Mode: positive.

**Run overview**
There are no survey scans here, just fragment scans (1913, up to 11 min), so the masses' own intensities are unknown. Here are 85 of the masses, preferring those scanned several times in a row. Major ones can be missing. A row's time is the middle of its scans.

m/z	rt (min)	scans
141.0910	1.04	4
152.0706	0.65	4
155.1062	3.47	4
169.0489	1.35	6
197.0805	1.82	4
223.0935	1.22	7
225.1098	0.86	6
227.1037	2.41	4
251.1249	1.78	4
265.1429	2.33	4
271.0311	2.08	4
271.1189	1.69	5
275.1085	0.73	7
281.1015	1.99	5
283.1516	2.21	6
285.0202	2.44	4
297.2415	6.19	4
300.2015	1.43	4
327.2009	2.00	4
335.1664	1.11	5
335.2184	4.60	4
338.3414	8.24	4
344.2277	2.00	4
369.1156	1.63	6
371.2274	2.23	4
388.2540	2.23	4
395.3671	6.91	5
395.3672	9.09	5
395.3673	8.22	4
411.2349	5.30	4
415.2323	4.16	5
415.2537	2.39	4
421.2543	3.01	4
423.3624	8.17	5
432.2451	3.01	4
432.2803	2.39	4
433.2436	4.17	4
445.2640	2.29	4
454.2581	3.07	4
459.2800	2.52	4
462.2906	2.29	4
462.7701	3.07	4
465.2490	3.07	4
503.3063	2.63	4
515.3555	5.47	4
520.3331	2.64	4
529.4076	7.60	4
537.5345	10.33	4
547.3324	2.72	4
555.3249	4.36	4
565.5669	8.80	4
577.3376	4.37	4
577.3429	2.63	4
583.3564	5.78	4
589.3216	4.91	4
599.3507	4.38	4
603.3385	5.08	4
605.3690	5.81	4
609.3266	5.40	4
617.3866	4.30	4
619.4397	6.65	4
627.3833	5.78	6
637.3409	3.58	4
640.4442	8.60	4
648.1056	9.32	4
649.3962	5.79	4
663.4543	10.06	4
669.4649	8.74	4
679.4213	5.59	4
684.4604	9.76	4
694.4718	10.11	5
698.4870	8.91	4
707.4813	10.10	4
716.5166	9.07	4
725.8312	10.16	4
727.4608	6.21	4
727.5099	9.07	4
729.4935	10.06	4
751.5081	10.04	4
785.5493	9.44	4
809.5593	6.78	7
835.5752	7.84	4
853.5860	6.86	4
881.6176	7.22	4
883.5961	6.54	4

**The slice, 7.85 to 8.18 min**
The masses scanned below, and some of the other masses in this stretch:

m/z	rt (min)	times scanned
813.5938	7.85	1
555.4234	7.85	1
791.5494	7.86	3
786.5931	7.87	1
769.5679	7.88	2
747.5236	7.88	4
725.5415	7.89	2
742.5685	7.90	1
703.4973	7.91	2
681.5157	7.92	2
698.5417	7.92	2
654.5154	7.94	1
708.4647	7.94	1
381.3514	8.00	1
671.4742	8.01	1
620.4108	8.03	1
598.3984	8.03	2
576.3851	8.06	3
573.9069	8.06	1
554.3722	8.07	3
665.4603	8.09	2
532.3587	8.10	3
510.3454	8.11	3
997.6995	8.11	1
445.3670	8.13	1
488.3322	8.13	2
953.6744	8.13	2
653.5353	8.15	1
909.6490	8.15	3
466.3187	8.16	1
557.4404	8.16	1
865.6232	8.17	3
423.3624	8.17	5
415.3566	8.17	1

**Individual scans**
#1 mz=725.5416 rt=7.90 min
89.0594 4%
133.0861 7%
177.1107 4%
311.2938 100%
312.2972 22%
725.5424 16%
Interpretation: Tentatively CCCCCCCCCCCCCCCCCC(=O)OCCOCCOCCOCCOCCOCCOCCOCCOCCOCCO or a related isomer (C38H76O12, [M+H]+).
Fragment ions:
- 725.5424 C38H77O12+ (precursor)
- 311.2938 C20H39O2+
- 133.0861 C6H13O3+
- 89.0594 C4H9O2+

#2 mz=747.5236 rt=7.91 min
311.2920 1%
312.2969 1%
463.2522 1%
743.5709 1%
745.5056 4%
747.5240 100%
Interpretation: Appears at about the same time as scan 1, and the two masses fit one molecule, C38H76O12, as [M+H]+ there and [M+Na]+ here. So this ion is probably C38H76NaO12+.

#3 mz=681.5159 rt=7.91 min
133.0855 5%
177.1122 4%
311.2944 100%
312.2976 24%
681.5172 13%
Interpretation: Tentatively CCCCCCCCCCCCCCCCCC(=O)OCCOCCOCCOCCOCCOCCOCCOCCOCCO or a related isomer (C36H72O11, [M+H]+).
Fragment ions:
- 681.5172 C36H73O11+ (precursor)
- 311.2944 C20H39O2+
- 177.1122 C8H17O4+
- 133.0855 C6H13O3+

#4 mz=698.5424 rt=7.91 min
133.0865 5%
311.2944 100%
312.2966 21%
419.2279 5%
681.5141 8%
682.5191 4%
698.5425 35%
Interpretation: Appears at about the same time as scan 3, and the two masses fit one molecule, C36H72O11, as [M+H]+ there and [M+NH4]+ here. Likely CCCCCCCCCCCCCCCCCC(=O)OCCOCCOCCOCCOCCOCCOCCOCCOCCO or a close isomer (C36H72O11, [M+NH4]+).
Fragment ions:
- 698.5425 C36H76NO11+ (precursor)
- 681.5141 C36H73O11+ (NH3 lost)
- 311.2944 C20H39O2+
- 133.0865 C6H13O3+

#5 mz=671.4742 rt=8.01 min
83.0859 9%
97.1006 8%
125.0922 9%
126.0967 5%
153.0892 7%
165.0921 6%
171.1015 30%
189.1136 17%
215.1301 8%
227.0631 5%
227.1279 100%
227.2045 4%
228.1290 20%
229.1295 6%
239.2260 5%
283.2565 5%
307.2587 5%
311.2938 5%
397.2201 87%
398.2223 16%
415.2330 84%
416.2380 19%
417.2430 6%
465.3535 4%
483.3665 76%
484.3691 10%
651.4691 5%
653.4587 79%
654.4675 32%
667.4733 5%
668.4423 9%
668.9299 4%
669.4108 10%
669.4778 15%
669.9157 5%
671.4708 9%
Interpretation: Best ion formula, uncertain: C37H67O10+.
Fragment ions:
- 671.4708 C37H67O10+ (precursor)
- 654.4675 C37H66O9+•
- 653.4587 C37H65O9+ (H2O lost)
- 483.3665 C28H51O6+ (C9H16O4 lost)
- 415.2330 C21H35O8+
- 397.2201 C21H33O7+
- 311.2938 C20H39O2+
- 227.1279 C12H19O4+
- 171.1015 C9H15O3+
- 97.1006 C7H13+
- 83.0859 C6H11+

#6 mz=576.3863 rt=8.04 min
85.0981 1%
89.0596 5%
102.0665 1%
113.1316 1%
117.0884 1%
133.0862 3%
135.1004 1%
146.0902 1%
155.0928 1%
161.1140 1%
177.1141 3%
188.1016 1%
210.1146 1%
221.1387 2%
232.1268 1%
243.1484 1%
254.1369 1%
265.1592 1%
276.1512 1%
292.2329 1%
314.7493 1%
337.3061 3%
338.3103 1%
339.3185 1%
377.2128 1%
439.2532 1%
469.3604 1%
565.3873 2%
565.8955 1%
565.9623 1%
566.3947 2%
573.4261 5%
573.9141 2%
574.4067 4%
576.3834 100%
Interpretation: By mass alone: 133.0862 C6H13O3+, 113.1316 C8H17+, 89.0596 C4H9O2+. No confident formula. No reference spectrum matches.

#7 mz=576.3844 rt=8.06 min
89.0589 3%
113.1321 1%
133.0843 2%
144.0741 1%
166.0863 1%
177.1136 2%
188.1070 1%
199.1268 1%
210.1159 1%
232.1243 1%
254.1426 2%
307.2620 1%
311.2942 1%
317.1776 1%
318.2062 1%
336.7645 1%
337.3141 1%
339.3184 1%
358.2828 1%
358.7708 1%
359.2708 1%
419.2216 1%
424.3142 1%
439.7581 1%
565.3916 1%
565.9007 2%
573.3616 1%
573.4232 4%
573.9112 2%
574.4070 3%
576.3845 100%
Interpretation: By mass alone: 113.1321 C8H17+, 89.0589 C4H9O2+. No confident formula. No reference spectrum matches.

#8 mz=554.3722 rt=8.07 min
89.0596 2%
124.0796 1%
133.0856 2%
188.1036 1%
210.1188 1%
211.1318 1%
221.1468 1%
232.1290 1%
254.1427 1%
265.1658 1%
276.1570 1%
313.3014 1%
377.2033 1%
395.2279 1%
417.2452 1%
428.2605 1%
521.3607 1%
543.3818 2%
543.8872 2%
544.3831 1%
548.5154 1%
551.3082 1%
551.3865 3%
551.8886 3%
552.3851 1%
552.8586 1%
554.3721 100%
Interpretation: By mass alone: 133.0856 C6H13O3+, 89.0596 C4H9O2+. No confident formula. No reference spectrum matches.

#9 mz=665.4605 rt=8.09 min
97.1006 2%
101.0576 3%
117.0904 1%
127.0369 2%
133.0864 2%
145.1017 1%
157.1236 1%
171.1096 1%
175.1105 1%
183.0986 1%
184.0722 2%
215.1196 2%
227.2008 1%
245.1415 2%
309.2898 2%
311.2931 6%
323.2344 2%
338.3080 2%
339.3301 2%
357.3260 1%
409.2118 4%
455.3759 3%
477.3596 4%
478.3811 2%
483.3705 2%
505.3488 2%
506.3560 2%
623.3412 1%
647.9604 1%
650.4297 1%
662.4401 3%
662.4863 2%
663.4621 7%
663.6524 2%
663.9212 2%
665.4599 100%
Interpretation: By mass alone: 133.0864 C6H13O3+, 97.1006 C7H13+. No confident formula. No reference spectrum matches.

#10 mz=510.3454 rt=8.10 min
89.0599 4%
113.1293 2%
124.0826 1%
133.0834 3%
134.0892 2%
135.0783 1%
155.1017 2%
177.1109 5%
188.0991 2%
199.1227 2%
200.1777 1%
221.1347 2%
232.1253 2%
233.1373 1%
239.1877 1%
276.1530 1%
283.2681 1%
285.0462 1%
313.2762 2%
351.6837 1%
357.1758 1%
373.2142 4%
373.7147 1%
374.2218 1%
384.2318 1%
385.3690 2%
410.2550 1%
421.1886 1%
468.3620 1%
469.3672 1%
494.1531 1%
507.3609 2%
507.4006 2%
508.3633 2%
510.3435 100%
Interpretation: Best ion formula, uncertain: C25H54NO5P2+. A better scan would help confirm this.

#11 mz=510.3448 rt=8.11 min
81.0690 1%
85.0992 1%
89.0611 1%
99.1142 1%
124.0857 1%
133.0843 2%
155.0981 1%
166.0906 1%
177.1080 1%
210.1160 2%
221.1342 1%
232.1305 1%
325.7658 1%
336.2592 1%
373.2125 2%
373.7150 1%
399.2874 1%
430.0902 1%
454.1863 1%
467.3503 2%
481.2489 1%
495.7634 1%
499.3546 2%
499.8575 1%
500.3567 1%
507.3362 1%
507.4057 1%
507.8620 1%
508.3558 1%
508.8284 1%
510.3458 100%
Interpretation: Best ion formula, uncertain: C25H54NO5P2+. A better scan would help confirm this.

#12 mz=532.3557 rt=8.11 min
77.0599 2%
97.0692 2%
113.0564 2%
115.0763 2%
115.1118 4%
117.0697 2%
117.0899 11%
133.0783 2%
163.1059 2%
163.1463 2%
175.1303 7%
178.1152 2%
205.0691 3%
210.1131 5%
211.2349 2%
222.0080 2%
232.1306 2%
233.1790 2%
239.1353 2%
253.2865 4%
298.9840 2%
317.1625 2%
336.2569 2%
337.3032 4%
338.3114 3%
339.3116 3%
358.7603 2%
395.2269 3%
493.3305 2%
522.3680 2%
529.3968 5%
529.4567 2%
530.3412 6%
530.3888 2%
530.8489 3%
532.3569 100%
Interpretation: By mass alone: 117.0697 C9H9+, 115.1118 C7H15O+, 77.0599 C3H9O2+. No confident formula. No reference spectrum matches.

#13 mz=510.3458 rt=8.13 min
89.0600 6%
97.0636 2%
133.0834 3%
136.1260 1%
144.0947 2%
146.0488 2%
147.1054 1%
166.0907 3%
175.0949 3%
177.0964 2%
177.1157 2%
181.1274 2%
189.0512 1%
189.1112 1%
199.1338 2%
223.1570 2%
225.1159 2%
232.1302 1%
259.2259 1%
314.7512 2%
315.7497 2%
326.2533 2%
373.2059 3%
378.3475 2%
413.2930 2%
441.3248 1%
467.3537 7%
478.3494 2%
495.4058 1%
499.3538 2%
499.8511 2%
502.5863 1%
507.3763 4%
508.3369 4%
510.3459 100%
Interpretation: Best ion formula, uncertain: C25H54NO5P2+. A better scan would help confirm this.

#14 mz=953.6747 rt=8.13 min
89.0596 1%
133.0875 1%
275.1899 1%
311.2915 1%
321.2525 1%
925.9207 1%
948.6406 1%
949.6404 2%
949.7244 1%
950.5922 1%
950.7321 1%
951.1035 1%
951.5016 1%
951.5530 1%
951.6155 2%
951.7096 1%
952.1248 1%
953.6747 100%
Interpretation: Best ion formula, uncertain: C48H98NaO16+. This ion alone may not settle the call.

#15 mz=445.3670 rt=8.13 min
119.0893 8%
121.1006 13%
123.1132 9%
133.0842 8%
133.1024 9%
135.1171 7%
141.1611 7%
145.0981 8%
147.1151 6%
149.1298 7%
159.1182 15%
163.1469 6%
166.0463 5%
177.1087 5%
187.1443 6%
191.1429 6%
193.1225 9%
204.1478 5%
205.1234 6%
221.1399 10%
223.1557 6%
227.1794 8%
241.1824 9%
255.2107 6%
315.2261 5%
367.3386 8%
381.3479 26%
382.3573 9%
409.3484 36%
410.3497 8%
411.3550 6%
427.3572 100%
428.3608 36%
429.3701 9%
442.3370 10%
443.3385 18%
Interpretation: The ion is C29H49O3+.

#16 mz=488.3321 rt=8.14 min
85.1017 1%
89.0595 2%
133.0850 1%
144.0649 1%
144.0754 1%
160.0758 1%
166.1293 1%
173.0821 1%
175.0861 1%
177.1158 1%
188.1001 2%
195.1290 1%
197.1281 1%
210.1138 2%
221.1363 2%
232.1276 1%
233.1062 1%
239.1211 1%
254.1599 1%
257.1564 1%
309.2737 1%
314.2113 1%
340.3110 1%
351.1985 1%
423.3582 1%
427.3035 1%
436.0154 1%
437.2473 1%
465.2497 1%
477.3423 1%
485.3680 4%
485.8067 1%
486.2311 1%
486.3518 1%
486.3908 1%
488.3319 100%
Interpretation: By mass alone: 144.0649 C6H10NO3+, 89.0595 C4H9O2+, 85.1017 C6H13+. No confident formula. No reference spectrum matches.

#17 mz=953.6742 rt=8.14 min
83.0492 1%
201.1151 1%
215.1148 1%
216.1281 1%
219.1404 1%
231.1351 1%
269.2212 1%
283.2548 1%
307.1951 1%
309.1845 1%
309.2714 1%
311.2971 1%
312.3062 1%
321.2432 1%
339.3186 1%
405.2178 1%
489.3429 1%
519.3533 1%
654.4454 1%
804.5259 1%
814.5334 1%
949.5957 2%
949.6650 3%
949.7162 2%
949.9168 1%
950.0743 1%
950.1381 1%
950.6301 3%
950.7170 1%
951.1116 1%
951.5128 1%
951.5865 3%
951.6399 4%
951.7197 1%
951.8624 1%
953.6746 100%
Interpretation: The ion is C48H98NaO16+. This ion alone may not settle the call.

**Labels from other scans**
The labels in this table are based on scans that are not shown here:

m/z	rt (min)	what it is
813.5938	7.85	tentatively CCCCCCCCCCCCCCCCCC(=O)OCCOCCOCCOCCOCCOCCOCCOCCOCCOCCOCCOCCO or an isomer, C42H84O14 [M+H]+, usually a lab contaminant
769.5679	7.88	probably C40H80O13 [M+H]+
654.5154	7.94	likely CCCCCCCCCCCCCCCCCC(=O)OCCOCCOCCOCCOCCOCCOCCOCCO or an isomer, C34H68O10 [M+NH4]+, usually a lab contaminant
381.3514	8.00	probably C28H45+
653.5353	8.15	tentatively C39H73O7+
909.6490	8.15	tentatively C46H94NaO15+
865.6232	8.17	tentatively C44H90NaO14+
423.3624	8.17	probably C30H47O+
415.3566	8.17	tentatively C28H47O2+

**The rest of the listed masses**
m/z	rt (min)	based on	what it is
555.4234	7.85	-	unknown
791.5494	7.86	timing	probably [M+Na]+ of the molecule that gives 769.5679 (C40H80O13)
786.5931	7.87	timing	probably [M+NH4]+ of the molecule that gives 769.5679 (C40H80O13)
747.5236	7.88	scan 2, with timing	probably [M+Na]+ of the molecule that gives 725.5415 (C38H76O12), usually a lab contaminant
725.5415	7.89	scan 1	tentatively CCCCCCCCCCCCCCCCCC(=O)OCCOCCOCCOCCOCCOCCOCCOCCOCCOCCO or an isomer, C38H76O12 [M+H]+, usually a lab contaminant
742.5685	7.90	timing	probably [M+NH4]+ of the molecule that gives 725.5415 (C38H76O12), usually a lab contaminant
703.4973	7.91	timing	probably [M+Na]+ of the molecule that gives 698.5417 (C36H72O11), usually a lab contaminant
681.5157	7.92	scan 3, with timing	probably [M+H]+ of the molecule that gives 698.5417 (C36H72O11), usually a lab contaminant
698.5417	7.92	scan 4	likely CCCCCCCCCCCCCCCCCC(=O)OCCOCCOCCOCCOCCOCCOCCOCCOCCO or an isomer, C36H72O11 [M+NH4]+, usually a lab contaminant
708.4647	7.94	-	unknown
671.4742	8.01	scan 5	tentatively C37H67O10+
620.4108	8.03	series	likely a PEG-type polymer or detergent, in a series 44.026 Da apart in neutral mass
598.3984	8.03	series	likely a PEG-type polymer or detergent, in a series 44.026 Da apart in neutral mass
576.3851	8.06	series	likely a PEG-type polymer or detergent, in a series 44.026 Da apart in neutral mass
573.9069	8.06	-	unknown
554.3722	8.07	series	likely a PEG-type polymer or detergent, in a series 44.026 Da apart in neutral mass
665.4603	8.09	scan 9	unknown
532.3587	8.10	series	likely a PEG-type polymer or detergent, in a series 44.026 Da apart in neutral mass
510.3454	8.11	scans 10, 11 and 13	tentatively C25H54NO5P2+, in a PEG-type series, so probably a contaminant
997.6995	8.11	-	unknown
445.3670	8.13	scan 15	probably C29H49O3+
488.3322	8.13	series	likely a PEG-type polymer or detergent, in a series 44.026 Da apart in neutral mass
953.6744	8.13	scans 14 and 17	tentatively C48H98NaO16+
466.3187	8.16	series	likely a PEG-type polymer or detergent, in a series 44.026 Da apart in neutral mass
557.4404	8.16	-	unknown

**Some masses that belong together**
- At 7.88 min, 3 masses probably come from one molecule, C40H80O13: 769.5679 [M+H]+, 791.5494 [M+Na]+ and 786.5931 [M+NH4]+.
- At 7.89 min, 3 masses probably come from one molecule, tentatively CCCCCCCCCCCCCCCCCC(=O)OCCOCCOCCOCCOCCOCCOCCOCCOCCOCCO or an isomer (C38H76O12), usually a lab contaminant: 725.5415 [M+H]+, 747.5236 [M+Na]+ and 742.5685 [M+NH4]+.
- At 7.92 min, 3 masses probably come from one molecule, likely CCCCCCCCCCCCCCCCCC(=O)OCCOCCOCCOCCOCCOCCOCCOCCOCCO or an isomer (C36H72O11), usually a lab contaminant: 698.5417 [M+NH4]+, 681.5157 [M+H]+ and 703.4973 [M+Na]+.